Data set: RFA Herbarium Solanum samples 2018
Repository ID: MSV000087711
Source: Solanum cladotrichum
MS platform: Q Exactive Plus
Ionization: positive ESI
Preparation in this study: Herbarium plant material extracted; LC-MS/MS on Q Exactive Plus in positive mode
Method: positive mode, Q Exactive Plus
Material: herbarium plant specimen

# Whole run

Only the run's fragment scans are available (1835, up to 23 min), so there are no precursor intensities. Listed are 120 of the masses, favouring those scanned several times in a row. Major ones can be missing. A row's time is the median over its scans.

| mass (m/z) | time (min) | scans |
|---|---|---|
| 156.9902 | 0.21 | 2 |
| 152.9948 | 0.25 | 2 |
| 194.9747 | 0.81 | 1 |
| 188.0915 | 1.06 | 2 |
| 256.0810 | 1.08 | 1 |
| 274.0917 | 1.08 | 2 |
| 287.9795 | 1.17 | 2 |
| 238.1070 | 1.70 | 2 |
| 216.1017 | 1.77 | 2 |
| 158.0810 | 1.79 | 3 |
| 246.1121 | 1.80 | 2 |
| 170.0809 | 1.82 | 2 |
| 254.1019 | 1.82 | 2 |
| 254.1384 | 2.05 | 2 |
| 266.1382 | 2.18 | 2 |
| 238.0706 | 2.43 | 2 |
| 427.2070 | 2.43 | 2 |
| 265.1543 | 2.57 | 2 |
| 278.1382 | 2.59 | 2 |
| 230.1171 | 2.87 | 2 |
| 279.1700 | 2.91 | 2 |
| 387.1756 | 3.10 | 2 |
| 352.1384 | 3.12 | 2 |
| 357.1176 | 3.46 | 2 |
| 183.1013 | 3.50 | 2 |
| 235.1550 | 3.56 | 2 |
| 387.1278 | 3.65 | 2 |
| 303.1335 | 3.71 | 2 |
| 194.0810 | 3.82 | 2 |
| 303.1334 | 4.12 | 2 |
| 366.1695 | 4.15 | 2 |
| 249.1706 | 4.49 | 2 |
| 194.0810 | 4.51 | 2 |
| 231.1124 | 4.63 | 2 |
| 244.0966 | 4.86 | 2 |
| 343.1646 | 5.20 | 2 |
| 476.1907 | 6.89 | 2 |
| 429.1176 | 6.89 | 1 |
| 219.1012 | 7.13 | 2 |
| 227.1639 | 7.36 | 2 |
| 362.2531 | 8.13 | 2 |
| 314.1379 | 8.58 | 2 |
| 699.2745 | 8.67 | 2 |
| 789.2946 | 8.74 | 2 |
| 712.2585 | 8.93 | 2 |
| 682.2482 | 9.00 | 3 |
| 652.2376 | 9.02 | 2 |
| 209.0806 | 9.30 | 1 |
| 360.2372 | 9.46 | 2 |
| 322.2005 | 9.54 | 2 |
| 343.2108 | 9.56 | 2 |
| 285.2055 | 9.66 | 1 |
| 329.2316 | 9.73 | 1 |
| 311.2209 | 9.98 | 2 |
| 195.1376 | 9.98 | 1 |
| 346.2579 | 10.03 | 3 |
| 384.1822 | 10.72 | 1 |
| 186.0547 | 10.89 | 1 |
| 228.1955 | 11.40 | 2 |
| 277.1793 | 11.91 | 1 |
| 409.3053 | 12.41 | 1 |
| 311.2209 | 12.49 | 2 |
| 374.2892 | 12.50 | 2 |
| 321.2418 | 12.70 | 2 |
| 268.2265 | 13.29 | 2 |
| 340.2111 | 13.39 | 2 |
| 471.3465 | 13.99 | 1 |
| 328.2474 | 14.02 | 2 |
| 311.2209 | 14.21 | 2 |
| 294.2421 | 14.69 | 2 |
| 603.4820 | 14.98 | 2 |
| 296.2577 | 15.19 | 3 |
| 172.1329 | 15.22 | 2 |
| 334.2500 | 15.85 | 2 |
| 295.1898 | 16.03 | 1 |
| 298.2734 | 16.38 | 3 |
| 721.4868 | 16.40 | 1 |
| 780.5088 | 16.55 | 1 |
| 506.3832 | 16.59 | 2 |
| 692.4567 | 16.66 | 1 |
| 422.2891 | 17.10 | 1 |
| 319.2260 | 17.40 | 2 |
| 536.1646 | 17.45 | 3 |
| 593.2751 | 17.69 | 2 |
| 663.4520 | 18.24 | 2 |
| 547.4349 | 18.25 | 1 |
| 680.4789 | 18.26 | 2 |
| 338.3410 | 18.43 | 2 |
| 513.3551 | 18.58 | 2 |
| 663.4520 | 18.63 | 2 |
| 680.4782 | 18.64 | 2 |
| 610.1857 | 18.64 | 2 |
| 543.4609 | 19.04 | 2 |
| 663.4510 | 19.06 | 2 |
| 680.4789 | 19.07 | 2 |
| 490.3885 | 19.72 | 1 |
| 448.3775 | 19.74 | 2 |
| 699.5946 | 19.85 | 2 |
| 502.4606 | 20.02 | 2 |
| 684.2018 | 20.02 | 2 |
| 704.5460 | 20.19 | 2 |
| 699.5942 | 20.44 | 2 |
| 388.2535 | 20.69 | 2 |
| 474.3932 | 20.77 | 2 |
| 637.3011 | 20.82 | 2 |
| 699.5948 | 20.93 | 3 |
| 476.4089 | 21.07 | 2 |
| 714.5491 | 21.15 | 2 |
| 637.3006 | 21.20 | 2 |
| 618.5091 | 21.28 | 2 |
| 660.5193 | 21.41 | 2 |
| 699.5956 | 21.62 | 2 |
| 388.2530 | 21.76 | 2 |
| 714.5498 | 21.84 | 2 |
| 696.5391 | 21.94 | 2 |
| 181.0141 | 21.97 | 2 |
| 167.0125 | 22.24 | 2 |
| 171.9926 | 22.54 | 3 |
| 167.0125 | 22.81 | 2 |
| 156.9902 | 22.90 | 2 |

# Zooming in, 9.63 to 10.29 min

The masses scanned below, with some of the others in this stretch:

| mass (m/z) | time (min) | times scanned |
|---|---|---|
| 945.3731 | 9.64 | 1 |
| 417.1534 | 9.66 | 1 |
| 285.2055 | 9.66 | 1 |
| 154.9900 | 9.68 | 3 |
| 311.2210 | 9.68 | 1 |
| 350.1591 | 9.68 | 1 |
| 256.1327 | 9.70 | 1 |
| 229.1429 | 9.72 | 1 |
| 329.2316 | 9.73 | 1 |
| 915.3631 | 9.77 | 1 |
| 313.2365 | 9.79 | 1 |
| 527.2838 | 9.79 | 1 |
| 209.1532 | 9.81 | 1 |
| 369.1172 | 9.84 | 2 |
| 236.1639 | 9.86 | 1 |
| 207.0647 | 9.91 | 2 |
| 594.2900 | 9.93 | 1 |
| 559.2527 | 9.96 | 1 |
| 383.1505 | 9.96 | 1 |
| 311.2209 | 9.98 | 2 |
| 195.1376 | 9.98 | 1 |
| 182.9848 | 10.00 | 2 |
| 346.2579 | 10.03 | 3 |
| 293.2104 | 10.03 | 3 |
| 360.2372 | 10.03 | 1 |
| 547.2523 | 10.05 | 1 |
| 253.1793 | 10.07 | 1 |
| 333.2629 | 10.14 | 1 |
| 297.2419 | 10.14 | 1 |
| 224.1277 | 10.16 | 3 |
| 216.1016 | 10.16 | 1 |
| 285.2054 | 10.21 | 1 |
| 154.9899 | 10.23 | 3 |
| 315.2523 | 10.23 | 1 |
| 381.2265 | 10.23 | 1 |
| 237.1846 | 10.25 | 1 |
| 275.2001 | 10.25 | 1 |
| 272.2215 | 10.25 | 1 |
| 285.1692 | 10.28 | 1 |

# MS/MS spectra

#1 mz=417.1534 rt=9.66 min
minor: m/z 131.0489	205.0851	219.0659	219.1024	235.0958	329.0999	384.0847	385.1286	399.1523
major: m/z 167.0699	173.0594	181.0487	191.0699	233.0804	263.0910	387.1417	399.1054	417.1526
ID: The ion is C22H25O8+. Confidence 1.00. Likely class: Furanoid lignans.

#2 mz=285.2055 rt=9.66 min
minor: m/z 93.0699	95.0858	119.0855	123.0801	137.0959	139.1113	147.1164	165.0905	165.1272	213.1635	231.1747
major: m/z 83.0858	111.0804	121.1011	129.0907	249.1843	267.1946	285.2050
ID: The ion is C16H29O4+. Confidence 0.99.

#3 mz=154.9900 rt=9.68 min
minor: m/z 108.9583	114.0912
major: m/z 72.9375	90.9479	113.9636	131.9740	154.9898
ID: Likely inorganic or metal-containing ion. Confidence 0.80.

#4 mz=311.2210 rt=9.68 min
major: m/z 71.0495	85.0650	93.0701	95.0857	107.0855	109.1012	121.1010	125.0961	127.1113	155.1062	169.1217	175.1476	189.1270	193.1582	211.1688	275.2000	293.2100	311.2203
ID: The ion is C18H31O4+. Confidence 0.99.

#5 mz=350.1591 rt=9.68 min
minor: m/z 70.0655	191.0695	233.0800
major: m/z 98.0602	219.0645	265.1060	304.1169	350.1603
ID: Likely formula C18H23NO6 ([M+H]+, ion C18H24NO6+). Confidence 0.72.

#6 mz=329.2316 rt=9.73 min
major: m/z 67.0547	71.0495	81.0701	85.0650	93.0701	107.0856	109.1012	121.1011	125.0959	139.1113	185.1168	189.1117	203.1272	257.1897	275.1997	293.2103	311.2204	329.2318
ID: The ion is C18H33O5+. Confidence 0.94.

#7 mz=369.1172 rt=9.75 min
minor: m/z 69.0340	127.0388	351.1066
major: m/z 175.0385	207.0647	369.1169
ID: The ion is C17H21O9+. Confidence 1.00. Likely class: Cinnamic acids and derivatives.

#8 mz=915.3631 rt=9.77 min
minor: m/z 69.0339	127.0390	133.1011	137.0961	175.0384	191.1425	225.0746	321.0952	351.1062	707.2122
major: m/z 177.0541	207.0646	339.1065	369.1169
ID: By mass alone: 133.1011 C10H13+, 127.0390 C6H7O3+. No formula scored well. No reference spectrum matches.

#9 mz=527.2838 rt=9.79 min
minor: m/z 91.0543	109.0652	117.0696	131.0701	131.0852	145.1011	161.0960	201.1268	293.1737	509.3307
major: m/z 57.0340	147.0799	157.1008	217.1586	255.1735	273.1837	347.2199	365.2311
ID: The ion is C27H43O10+. Confidence 0.93.

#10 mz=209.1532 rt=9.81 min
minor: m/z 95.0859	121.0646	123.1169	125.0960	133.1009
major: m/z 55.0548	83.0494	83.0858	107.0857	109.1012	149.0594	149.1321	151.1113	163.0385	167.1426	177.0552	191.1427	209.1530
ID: The ion is C13H21O2+. Confidence 1.00.

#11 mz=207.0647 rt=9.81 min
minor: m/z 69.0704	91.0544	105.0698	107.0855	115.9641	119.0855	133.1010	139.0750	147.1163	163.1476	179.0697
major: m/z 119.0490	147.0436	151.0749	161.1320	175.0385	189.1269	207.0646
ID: Neutral losses: CH4O to 175.0385, C2H4O2 to 147.0436. The ion is C11H11O4+. Confidence 1.00.

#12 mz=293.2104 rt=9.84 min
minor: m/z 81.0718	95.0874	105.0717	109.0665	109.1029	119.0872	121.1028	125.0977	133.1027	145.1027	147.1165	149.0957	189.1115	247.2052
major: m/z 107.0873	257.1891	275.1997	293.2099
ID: Neutral losses: H2O to 275.1997, 2 H2O to 257.1891. The ion is C18H29O3+. A better scan would help confirm this. Confidence 0.98.

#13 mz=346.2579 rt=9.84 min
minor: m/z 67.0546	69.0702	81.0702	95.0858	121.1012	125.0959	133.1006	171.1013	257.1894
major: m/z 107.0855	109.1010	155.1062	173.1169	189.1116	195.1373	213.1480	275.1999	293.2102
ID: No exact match. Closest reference: FA 18:1;O3 ([M+NH4]+ 348.2744), shifted by -2.0157 (-H2). So [M+NH4]+ of C18H32O5. The formula is firmer than the structure.

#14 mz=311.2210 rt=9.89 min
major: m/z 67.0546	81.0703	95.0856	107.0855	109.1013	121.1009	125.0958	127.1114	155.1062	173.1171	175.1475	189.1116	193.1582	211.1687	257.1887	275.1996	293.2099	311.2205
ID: Comes out with scan 13, and the two masses fit one molecule, C18H32O5, as [M+NH4]+ there and [M+H-H2O]+ here. That would make the ion C18H31O4+.

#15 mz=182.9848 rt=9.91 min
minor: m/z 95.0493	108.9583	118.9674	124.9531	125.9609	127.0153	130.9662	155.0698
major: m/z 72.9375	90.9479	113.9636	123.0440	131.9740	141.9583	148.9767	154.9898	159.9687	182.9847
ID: Likely inorganic or metal-containing ion. Confidence 0.80.

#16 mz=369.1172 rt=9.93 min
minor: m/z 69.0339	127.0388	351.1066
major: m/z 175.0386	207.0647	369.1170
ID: The ion is C17H21O9+. Confidence 1.00. Likely class: Cinnamic acids and derivatives.

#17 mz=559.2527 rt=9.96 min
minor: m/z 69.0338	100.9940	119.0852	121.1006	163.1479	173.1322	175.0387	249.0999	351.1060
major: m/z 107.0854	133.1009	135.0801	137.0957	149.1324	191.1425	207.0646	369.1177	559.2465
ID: Tentative composition C30H39O10+. Confidence 0.74.

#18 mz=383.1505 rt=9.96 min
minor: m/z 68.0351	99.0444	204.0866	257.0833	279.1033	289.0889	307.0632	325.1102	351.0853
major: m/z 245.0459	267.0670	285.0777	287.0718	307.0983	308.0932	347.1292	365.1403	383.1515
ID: Neutral losses: H2O to 365.1403, 2 H2O to 347.1292. Tentative formulas, best first: C23H19N4O2+, score 0.09. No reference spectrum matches.

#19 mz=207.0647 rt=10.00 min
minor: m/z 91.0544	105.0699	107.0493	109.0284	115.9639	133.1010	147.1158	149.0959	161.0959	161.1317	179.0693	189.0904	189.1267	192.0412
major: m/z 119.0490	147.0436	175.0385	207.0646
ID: The ion is C11H11O4+. Confidence 1.00. Likely class: Cinnamic acids and derivatives.

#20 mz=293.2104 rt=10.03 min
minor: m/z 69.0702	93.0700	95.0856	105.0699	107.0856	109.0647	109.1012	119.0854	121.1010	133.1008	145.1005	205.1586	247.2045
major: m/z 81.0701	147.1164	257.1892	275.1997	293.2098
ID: The ion is C18H29O3+. Confidence 0.99. Likely class: Fatty Acyls.

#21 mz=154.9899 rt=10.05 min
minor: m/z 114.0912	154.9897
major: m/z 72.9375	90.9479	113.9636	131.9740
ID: Likely inorganic or metal-containing ion. Confidence 0.80.

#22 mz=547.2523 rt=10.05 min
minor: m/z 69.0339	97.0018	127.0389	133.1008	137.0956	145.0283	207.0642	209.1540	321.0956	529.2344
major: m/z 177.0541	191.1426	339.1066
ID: The ion is C29H39O10+. Confidence 0.98.

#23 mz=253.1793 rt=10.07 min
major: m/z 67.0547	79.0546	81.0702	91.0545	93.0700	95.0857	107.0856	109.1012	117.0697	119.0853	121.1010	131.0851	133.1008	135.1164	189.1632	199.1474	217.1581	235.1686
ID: The ion is C15H25O3+. Confidence 1.00.

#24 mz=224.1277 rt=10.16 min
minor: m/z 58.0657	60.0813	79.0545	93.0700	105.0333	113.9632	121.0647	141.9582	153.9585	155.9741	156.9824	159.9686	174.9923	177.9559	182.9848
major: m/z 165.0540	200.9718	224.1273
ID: Neutral losses: C3H9N to 165.0540. Tentative composition C12H18NO3+.

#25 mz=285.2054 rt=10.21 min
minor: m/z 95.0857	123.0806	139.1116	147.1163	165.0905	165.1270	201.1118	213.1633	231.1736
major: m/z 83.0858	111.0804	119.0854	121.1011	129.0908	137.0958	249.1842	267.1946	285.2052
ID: The ion is C16H29O4+. Confidence 0.99.

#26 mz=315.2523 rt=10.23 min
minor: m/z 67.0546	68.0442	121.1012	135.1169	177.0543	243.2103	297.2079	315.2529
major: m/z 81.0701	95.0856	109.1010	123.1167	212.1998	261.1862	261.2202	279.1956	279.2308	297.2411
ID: The ion is C18H35O4+. Confidence 1.00.

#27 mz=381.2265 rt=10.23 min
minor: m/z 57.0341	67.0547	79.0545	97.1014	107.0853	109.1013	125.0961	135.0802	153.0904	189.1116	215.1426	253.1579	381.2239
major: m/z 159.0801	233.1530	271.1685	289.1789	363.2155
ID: Neutral losses: H2O to 363.2155. A weak lead: MG 18:5;O2, C21H32O6, [M+H]+. Confidence 0.59.

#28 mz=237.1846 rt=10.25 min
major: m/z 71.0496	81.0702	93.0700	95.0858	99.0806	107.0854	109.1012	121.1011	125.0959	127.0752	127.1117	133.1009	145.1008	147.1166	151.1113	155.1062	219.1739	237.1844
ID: The ion is C15H25O2+. Confidence 1.00.

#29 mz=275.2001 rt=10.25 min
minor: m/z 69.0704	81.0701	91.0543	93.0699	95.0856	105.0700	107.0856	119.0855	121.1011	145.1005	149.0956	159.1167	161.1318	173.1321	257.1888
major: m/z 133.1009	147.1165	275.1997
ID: The ion is C18H27O2+. Confidence 1.00.

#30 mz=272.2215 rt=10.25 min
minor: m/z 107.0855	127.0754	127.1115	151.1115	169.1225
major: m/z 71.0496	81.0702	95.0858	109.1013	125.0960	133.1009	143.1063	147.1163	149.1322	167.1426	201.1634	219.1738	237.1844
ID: Likely formula C15H26O3 ([M+NH4]+, ion C15H30NO3+). Confidence 0.95.

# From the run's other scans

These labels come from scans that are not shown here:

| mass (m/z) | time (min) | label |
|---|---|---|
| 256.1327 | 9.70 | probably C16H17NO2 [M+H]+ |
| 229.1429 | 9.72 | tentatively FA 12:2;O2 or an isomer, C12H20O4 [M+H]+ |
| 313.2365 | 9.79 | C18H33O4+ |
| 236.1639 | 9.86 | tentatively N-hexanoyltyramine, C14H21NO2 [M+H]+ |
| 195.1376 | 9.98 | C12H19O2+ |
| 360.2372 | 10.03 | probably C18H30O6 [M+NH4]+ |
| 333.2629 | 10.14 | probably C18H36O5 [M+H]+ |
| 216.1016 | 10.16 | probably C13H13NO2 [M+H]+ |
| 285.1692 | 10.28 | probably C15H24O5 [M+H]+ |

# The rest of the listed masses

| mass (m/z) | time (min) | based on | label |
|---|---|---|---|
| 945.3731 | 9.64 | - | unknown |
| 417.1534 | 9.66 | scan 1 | C22H25O8+ |
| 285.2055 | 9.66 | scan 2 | C16H29O4+ |
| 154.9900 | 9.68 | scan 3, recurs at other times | probably an inorganic or metal-containing ion (perhaps background, or a peak's tail) |
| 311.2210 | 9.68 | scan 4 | C18H31O4+ |
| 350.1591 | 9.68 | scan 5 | probably C18H23NO6 [M+H]+ |
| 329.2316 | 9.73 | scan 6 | C18H33O5+ |
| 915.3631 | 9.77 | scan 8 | unknown |
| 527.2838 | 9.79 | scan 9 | C27H43O10+ |
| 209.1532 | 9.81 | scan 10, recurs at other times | C13H21O2+ (perhaps background, or a peak's tail) |
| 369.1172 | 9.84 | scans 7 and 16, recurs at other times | C17H21O9+ (perhaps background, or a peak's tail) |
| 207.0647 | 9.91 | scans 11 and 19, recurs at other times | C11H11O4+ (perhaps background, or a peak's tail) |
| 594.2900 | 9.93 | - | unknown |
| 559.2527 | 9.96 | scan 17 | tentatively C30H39O10+ |
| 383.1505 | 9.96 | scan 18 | unknown |
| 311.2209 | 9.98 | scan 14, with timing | probably [M+H-H2O]+ of the molecule that gives 346.2579 (C18H32O5) |
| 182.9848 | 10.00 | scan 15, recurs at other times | probably an inorganic or metal-containing ion (perhaps background, or a peak's tail) |
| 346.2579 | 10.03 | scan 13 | probably C18H32O5 [M+NH4]+ |
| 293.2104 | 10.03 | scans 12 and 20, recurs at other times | probably C18H29O3+ (perhaps background, or a peak's tail) |
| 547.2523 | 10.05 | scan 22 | C29H39O10+ |
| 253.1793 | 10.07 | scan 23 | C15H25O3+ |
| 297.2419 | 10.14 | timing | probably [M+H-2H2O]+ of the molecule that gives 333.2629 (C18H36O5) |
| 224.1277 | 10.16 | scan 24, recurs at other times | tentatively C12H18NO3+ (perhaps background, or a peak's tail) |
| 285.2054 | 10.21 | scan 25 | C16H29O4+ |
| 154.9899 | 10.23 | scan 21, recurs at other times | probably an inorganic or metal-containing ion (perhaps background, or a peak's tail) |
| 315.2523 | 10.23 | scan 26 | C18H35O4+ |
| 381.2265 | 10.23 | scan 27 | tentatively MG 18:5;O2, C21H32O6 [M+H]+ |
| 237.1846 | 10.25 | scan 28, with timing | probably [M+H-H2O]+ of the molecule that gives 272.2215 (C15H26O3) |
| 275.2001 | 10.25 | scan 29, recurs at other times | C18H27O2+ (perhaps background, or a peak's tail) |
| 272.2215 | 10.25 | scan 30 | probably C15H26O3 [M+NH4]+ |

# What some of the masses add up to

- At 10.03 min, 2 masses probably come from one molecule, C18H32O5: 346.2579 [M+NH4]+ and 311.2209 [M+H-H2O]+.
- At 10.14 min, 2 masses probably come from one molecule, C18H36O5: 333.2629 [M+H]+ and 297.2419 [M+H-2H2O]+.
- At 10.25 min, 2 masses probably come from one molecule, C15H26O3: 272.2215 [M+NH4]+ and 237.1846 [M+H-H2O]+.